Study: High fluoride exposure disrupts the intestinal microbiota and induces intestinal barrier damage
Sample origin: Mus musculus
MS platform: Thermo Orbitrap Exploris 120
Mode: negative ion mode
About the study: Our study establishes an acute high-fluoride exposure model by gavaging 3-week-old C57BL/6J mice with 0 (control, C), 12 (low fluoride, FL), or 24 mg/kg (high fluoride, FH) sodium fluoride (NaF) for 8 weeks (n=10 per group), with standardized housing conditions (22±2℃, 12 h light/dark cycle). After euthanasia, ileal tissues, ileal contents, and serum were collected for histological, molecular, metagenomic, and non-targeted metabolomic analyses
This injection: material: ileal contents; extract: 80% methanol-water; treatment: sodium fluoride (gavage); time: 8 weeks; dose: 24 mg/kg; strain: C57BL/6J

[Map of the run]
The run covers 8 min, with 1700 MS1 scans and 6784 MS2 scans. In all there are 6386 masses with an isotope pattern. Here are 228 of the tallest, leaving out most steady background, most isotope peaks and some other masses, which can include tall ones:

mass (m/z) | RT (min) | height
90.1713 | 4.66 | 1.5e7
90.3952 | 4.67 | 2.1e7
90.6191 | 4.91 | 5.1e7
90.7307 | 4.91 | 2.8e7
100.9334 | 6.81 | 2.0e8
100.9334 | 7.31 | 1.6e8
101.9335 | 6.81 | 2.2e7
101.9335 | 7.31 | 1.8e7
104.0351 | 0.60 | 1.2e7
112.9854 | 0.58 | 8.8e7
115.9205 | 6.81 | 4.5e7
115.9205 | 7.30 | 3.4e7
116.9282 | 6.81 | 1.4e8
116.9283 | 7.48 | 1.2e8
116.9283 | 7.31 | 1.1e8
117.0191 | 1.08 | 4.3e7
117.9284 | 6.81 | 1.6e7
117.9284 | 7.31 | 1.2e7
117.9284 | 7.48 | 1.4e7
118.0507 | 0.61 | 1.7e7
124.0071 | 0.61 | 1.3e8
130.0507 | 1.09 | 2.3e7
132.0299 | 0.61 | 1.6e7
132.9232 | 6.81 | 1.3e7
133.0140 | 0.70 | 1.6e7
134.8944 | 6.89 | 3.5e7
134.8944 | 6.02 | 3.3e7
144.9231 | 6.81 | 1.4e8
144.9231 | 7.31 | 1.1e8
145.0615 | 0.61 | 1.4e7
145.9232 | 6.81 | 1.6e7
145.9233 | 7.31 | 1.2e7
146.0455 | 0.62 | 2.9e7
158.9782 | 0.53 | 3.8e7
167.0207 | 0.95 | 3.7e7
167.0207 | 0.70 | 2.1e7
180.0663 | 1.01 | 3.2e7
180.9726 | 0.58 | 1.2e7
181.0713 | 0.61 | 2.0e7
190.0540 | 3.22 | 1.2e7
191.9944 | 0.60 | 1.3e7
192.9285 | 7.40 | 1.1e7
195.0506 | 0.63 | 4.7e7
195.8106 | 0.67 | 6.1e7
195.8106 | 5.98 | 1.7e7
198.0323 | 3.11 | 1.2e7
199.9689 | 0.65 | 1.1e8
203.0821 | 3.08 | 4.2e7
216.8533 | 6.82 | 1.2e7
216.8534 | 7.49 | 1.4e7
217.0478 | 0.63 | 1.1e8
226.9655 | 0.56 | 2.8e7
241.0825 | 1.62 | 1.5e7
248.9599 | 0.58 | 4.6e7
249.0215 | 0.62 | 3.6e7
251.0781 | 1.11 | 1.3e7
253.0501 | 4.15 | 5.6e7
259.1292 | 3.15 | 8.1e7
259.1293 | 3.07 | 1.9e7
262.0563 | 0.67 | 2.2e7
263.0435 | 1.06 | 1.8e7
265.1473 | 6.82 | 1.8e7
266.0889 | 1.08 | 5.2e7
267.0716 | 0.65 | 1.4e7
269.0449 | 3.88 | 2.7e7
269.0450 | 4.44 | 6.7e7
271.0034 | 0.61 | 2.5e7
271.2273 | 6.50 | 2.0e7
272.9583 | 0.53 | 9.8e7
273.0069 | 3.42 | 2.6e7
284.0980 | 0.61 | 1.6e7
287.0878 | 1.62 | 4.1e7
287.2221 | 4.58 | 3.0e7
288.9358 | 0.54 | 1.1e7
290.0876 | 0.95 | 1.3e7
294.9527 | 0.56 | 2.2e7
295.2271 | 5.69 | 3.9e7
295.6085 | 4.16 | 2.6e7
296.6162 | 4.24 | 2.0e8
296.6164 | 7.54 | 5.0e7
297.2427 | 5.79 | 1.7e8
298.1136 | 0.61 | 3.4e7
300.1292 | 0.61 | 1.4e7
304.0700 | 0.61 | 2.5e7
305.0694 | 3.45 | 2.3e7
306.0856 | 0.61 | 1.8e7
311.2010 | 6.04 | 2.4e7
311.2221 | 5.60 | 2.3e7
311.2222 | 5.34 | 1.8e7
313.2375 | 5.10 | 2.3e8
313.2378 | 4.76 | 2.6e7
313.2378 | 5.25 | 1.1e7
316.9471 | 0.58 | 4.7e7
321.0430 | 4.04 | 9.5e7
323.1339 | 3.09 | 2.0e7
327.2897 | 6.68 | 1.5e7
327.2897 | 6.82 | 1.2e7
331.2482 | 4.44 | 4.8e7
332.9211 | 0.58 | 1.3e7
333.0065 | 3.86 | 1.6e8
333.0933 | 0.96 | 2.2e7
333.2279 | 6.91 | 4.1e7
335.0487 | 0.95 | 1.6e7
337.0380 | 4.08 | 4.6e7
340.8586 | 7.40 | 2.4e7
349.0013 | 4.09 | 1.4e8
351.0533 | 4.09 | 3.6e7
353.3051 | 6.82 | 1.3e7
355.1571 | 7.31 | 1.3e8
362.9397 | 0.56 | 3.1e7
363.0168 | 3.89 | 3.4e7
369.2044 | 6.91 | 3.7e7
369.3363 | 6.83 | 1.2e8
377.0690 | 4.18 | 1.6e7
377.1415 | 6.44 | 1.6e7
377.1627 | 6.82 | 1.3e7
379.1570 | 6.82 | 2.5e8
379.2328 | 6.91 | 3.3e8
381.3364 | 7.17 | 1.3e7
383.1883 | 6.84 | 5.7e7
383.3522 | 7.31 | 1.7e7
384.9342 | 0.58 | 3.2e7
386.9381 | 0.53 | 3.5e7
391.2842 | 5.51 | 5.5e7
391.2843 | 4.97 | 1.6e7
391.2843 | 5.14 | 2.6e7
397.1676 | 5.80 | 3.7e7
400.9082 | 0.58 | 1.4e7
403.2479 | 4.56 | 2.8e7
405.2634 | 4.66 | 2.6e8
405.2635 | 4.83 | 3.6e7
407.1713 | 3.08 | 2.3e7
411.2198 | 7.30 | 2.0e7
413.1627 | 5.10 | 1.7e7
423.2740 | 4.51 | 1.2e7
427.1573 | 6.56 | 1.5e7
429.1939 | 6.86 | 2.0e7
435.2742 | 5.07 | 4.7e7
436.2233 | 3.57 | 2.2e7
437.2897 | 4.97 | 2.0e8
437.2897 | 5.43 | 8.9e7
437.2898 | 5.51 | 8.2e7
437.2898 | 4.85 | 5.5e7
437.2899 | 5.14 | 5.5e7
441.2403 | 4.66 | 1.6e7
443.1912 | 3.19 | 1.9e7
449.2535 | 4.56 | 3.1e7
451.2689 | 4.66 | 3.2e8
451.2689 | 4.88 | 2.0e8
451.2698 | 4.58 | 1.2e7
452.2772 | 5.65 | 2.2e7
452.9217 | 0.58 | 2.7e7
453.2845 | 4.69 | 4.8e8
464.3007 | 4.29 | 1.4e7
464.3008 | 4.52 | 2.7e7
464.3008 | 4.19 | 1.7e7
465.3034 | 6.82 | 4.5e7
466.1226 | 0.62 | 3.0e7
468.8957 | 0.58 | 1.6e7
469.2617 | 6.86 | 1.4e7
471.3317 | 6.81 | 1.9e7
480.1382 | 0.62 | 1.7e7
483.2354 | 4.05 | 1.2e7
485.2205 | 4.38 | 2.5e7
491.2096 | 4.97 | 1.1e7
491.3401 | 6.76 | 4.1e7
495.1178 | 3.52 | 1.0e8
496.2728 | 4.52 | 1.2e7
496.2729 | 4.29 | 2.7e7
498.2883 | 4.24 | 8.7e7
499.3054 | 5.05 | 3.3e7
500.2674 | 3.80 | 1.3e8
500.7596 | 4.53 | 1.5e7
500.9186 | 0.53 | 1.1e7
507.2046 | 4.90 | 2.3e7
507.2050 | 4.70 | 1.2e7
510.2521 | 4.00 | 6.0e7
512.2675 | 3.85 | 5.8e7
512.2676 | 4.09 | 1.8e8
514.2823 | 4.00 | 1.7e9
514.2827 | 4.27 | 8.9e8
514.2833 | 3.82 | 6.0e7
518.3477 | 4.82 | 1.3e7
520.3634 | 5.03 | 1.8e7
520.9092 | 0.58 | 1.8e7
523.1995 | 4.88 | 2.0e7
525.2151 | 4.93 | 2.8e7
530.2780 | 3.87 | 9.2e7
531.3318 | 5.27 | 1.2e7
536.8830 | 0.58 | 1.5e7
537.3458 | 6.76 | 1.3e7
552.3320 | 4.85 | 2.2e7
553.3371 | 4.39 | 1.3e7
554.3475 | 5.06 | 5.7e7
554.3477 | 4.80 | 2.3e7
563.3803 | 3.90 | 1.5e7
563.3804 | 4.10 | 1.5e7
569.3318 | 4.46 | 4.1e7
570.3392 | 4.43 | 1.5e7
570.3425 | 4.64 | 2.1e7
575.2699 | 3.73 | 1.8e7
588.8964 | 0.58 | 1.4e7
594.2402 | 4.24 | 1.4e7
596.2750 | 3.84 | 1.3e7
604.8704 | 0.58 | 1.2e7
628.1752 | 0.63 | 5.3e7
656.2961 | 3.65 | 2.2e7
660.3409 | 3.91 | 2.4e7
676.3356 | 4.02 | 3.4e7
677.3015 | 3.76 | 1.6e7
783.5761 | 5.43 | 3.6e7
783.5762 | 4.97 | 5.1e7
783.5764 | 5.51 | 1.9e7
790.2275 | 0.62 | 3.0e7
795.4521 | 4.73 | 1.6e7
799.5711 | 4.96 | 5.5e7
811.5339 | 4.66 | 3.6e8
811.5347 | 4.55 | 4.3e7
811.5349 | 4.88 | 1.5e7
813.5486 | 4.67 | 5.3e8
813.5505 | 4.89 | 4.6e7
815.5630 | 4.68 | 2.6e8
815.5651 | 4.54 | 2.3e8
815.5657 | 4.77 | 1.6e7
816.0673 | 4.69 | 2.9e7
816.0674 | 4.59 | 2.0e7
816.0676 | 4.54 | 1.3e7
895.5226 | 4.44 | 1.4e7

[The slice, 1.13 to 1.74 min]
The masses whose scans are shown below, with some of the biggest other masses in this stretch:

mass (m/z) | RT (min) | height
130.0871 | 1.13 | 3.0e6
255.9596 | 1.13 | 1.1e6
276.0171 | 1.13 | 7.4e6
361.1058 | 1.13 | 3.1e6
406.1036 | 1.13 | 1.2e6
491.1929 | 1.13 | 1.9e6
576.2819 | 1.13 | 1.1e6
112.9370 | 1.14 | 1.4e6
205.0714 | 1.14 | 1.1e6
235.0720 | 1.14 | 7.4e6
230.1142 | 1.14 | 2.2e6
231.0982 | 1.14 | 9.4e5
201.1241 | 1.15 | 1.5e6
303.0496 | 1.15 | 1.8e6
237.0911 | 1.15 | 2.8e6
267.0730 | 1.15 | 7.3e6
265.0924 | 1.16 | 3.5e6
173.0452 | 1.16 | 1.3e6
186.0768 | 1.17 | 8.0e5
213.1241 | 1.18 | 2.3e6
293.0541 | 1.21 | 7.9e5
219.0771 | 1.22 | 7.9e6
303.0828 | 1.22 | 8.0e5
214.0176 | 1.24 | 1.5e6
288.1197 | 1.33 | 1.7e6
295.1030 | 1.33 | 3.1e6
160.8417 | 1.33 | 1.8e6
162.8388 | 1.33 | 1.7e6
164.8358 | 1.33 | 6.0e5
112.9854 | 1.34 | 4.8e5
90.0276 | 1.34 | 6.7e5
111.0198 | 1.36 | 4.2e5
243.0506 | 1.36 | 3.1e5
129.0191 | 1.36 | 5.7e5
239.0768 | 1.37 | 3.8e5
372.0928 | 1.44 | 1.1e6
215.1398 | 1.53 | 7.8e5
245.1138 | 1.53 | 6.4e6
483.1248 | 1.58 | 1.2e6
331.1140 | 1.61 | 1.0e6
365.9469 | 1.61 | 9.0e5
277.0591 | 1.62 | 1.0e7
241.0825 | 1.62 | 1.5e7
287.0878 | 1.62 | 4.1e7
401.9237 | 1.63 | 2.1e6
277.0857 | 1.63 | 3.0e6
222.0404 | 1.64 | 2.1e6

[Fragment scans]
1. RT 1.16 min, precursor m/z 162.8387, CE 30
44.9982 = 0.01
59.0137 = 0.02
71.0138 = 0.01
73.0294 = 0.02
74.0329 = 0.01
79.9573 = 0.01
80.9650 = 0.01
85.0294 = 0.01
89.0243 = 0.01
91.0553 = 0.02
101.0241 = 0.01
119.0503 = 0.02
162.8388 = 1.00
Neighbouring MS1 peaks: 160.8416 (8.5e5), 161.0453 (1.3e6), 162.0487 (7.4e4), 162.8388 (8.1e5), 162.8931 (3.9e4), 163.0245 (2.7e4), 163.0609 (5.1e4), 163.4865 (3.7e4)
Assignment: No annotation.

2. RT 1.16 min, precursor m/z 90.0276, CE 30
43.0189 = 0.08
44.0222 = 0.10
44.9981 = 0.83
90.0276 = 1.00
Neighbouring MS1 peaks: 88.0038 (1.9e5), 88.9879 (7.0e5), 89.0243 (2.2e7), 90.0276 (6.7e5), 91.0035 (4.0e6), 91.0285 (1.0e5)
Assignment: Ion formula C3H5O3-; adduct and structure open. The selected precursor is its M+1 isotope peak. Estimated probability 0.98.

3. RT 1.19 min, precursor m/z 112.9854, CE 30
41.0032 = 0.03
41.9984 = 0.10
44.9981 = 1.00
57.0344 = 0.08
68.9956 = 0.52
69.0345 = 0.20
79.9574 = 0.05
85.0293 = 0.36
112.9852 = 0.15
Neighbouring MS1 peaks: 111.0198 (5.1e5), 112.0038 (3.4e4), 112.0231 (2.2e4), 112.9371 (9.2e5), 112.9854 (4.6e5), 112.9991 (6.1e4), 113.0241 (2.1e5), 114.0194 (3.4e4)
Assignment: Ion C2F3O2-, likely [M-H]- of C2HF3O2; structure open. The spectrum may be mixed.

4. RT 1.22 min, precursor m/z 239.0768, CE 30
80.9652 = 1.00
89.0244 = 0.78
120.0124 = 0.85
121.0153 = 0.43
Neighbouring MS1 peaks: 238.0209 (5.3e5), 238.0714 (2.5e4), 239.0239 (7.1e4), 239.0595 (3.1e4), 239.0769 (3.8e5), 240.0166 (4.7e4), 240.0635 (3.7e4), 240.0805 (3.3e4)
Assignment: Tentative composition C8H15O8-. A better scan would help confirm this.

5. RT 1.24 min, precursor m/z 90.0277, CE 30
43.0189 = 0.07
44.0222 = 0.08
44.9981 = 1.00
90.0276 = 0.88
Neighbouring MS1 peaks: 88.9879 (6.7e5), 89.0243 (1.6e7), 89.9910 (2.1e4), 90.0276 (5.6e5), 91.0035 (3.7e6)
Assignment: Ion formula C3H5O3-; adduct and structure open. The selected precursor is its M+1 isotope peak. Estimated probability 0.93.

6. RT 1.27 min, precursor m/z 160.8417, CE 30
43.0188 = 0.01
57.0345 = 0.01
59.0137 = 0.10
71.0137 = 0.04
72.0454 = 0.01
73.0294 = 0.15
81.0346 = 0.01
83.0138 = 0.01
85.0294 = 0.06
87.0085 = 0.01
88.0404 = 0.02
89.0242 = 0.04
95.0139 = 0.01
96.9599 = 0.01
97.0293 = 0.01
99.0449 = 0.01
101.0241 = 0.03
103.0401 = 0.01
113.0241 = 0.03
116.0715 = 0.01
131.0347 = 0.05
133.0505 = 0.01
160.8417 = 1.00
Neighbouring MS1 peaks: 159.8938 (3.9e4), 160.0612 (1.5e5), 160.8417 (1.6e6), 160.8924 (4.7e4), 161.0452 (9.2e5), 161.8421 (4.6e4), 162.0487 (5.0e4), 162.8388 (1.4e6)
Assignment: No confident match or formula.

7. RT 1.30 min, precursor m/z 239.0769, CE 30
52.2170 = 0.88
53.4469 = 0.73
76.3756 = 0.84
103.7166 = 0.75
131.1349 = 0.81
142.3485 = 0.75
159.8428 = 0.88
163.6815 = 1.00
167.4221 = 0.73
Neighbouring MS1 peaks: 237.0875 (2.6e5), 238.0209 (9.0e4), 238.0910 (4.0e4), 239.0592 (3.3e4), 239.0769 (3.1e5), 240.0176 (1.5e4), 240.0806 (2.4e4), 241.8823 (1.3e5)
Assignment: Ion formula C8H15O8-; adduct and structure open. A better scan would help confirm this. Some main peaks are unassigned, so the spectrum may be mixed.

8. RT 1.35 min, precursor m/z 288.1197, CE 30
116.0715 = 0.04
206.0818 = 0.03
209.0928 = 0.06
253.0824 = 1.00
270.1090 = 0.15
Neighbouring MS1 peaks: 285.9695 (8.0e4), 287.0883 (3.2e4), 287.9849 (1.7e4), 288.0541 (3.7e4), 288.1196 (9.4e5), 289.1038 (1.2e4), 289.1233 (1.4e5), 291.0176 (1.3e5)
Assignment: [M-H]- of C11H19N3O6; a weak lead is Asp-Gly-Val, CC(C)C(NC(=O)CNC(=O)C(N)CC(=O)O)C(=O)O or something close to it. Estimated probability 0.68. Class: Polypeptides.
Peaks:
  209.0928 = C10H13N2O3- (loss of CH5NO3)
  253.0824 = C11H13N2O5- (loss of H2O + NH3)
  270.1090 = C11H16N3O5- (loss of H2O)

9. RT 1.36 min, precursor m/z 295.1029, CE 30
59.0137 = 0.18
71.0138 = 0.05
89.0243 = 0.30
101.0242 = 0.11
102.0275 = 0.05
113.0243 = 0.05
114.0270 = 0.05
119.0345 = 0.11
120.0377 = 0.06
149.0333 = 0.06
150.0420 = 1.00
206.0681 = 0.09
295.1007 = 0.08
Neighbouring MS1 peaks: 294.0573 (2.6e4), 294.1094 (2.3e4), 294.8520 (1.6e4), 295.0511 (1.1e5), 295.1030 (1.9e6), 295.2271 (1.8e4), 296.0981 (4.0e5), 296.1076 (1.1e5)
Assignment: Ion formula C11H19O9-; adduct and structure open. A better scan would help confirm this. Some main peaks are unassigned, so the spectrum may be mixed.

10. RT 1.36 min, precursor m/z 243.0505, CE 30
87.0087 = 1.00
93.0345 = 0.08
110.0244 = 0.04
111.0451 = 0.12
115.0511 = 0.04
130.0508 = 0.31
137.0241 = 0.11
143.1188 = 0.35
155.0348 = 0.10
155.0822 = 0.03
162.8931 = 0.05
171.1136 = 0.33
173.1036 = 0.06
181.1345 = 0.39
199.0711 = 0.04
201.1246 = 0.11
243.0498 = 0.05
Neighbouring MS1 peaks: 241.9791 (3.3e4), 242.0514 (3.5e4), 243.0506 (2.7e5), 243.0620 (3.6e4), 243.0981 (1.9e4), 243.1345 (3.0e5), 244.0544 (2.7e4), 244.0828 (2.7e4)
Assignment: Ion C10H11O7-, likely [M-H]- of C10H12O7; structure open. The spectrum may be mixed.

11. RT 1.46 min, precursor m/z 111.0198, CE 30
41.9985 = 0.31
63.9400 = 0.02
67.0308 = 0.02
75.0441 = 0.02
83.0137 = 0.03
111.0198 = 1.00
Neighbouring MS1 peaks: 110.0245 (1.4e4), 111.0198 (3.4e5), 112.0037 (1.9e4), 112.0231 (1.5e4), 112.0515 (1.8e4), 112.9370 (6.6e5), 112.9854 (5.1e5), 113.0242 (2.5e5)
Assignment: Ion C4H3N2O2-, likely [M-H]- of C4H4N2O2; structure open. Estimated probability 0.95.
Possible structures for C4H4N2O2 [M-H]- (probability):
  Uracil, O=c1cc[nH]c(=O)[nH]1 8%
  3H-imidazole-4-carboxylic acid, O=C(O)c1c[nH]cn1 5%
  4-diazobut-2-enoic acid, [N-]=[N+]=CC=CC(=O)O 4%
  not listed 83%
Peaks:
  41.9985 = CNO- (loss of C3H3NO)
  67.0308 = C3H3N2- (loss of CO2)
  111.0198 = precursor

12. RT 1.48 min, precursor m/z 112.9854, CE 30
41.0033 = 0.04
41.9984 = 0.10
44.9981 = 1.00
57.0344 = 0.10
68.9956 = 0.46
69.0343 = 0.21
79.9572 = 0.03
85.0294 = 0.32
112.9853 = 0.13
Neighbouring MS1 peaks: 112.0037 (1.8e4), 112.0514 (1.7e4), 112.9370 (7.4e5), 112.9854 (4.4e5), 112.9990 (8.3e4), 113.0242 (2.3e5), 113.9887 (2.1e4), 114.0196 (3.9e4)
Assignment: Ion C2F3O2-, likely [M-H]- of C2HF3O2; structure open. The spectrum may be mixed.

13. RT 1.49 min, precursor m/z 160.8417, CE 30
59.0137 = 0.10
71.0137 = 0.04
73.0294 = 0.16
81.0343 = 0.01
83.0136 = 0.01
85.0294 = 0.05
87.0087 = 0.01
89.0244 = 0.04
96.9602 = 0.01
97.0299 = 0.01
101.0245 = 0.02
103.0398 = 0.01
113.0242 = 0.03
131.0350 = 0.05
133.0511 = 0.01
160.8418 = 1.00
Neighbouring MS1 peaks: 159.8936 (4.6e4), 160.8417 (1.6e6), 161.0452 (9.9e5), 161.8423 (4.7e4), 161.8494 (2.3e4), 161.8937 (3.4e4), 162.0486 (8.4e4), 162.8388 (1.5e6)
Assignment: No annotation.

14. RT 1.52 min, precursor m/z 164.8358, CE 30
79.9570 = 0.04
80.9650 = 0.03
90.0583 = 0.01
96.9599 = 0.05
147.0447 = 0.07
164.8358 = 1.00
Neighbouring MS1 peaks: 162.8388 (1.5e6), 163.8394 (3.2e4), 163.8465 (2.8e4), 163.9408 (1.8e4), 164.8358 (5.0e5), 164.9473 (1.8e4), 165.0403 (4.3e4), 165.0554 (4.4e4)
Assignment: Reads as inorganic or metal-containing ion. Estimated probability 0.65.

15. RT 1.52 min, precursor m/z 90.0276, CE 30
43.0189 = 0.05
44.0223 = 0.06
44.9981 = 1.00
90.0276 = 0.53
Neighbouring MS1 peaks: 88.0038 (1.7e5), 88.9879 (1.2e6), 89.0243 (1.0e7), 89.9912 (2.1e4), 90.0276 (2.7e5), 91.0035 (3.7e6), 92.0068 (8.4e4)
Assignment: Ion formula C3H5O3-; adduct and structure open. The selected precursor is its M+1 isotope peak. Estimated probability 0.98.

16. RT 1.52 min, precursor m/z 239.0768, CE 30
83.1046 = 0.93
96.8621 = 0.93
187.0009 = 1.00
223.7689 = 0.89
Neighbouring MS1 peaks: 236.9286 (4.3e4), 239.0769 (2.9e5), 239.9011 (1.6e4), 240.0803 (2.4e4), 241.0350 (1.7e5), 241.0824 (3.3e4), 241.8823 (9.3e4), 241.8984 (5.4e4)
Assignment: Tentative composition C8H15O8-. Some main peaks are unassigned, so the spectrum may be mixed.

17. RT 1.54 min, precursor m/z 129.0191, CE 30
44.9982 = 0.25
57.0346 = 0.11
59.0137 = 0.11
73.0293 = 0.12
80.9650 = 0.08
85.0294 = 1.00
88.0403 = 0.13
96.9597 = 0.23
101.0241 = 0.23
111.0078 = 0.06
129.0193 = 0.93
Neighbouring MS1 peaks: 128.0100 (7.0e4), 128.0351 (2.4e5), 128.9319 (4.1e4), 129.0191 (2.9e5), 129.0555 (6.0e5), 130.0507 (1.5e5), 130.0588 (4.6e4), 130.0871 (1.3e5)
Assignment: Ion formula C5H5O4-; adduct and structure open. Possibly formed in the source. Estimated probability 1.00.
Peaks:
  44.9982 = CHO2- (loss of C4H4O2)
  57.0346 = C3H5O- (loss of C2O3)
  59.0137 = C2H3O2- (loss of C3H2O2)
  73.0293 = C3H5O2- (loss of C2O2)
  85.0294 = C4H5O2- (loss of CO2)
  101.0241 = C4H5O3- (loss of CO)
  111.0078 = C5H3O3- (loss of H2O)
  129.0193 = precursor

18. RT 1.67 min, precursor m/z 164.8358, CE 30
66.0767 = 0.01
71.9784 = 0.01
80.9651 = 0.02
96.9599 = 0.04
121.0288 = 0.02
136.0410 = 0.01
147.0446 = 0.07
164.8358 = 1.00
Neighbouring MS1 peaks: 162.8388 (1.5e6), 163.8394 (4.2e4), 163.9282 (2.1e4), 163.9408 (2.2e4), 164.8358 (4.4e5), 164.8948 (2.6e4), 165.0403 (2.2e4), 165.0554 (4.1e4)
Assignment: Reads as inorganic or metal-containing ion. A better scan would help confirm this. Estimated probability 0.78.

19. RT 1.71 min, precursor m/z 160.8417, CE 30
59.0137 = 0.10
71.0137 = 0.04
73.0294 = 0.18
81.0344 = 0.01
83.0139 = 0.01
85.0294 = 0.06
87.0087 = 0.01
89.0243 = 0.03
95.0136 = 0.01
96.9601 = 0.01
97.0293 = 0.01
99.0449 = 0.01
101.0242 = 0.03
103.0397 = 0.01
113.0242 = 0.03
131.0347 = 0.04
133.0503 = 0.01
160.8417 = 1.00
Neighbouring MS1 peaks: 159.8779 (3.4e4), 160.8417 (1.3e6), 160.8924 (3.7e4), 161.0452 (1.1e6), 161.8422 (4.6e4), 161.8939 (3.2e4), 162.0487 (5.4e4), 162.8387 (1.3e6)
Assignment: No confident match or formula.

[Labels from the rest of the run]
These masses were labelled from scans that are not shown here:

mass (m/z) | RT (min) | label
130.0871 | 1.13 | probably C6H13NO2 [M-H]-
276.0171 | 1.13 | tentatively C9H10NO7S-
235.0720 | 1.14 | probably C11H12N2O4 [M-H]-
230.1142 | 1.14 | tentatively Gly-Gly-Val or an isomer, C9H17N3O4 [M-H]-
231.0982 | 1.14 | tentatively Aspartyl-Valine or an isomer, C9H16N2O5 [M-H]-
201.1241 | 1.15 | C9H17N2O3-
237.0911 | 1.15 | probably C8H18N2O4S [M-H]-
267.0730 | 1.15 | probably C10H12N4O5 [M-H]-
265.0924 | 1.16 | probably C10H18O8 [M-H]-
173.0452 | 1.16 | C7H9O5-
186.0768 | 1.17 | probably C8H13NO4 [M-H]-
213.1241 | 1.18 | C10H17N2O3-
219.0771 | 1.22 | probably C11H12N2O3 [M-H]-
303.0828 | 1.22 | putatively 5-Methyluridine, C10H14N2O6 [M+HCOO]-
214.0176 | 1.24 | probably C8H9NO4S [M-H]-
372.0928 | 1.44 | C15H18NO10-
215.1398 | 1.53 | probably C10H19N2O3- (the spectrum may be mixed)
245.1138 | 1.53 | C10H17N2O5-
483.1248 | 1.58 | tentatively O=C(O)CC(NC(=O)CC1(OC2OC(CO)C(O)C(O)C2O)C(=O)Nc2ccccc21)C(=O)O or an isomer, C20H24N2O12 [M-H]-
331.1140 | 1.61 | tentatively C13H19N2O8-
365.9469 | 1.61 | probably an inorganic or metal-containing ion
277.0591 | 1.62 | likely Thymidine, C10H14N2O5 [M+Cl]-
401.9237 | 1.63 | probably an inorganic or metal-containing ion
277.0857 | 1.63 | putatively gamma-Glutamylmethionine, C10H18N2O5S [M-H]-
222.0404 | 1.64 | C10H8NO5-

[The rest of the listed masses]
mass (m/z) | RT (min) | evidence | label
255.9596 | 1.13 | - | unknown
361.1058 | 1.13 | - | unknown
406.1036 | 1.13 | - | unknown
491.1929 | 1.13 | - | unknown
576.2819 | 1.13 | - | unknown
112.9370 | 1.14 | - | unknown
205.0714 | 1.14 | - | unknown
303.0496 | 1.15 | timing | probably [M+Cl]- of the molecule that gives 267.0730 (C10H12N4O5)
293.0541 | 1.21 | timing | probably [M+Cl]- of the molecule that gives 303.0828 (putatively 5-Methyluridine)
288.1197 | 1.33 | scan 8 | tentatively Asp-Gly-Val or an isomer, C11H19N3O6 [M-H]-
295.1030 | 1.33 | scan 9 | probably C11H19O9- (the spectrum may be mixed)
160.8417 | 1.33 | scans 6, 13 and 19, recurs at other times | unknown (perhaps background, or a peak's tail)
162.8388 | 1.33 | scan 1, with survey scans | probably an isotope peak of 160.8417
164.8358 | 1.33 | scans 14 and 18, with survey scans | probably an isotope peak of 162.8388
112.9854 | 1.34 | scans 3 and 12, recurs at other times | probably C2HF3O2 [M-H]- (the spectrum may be mixed) (perhaps background, or a peak's tail)
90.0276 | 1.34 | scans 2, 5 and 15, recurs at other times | perhaps an isotope peak of C3H5O3- (perhaps background, or a peak's tail)
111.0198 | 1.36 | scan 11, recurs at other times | probably C4H4N2O2 [M-H]- (perhaps background, or a peak's tail)
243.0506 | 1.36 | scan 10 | probably C10H12O7 [M-H]- (the spectrum may be mixed)
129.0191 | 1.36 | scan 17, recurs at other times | C5H5O4- (perhaps background, or a peak's tail)
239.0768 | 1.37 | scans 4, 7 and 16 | tentatively C8H15O8-
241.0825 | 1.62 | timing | probably [M-H]- of the molecule that gives 277.0591 (likely Thymidine)
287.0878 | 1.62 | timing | probably [M+HCOO]- of the molecule that gives 277.0591 (likely Thymidine)

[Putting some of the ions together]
- At 1.15 min, 2 masses probably come from one molecule, C10H12N4O5: 267.0730 [M-H]- and 303.0496 [M+Cl]-.
- At 1.22 min, 2 masses probably come from one molecule, putatively 5-Methyluridine (C10H14N2O6): 303.0828 [M+HCOO]- and 293.0541 [M+Cl]-.
- At 1.62 min, 3 masses probably come from one molecule, likely Thymidine (C10H14N2O5): 277.0591 [M+Cl]-, 241.0825 [M-H]- and 287.0878 [M+HCOO]-.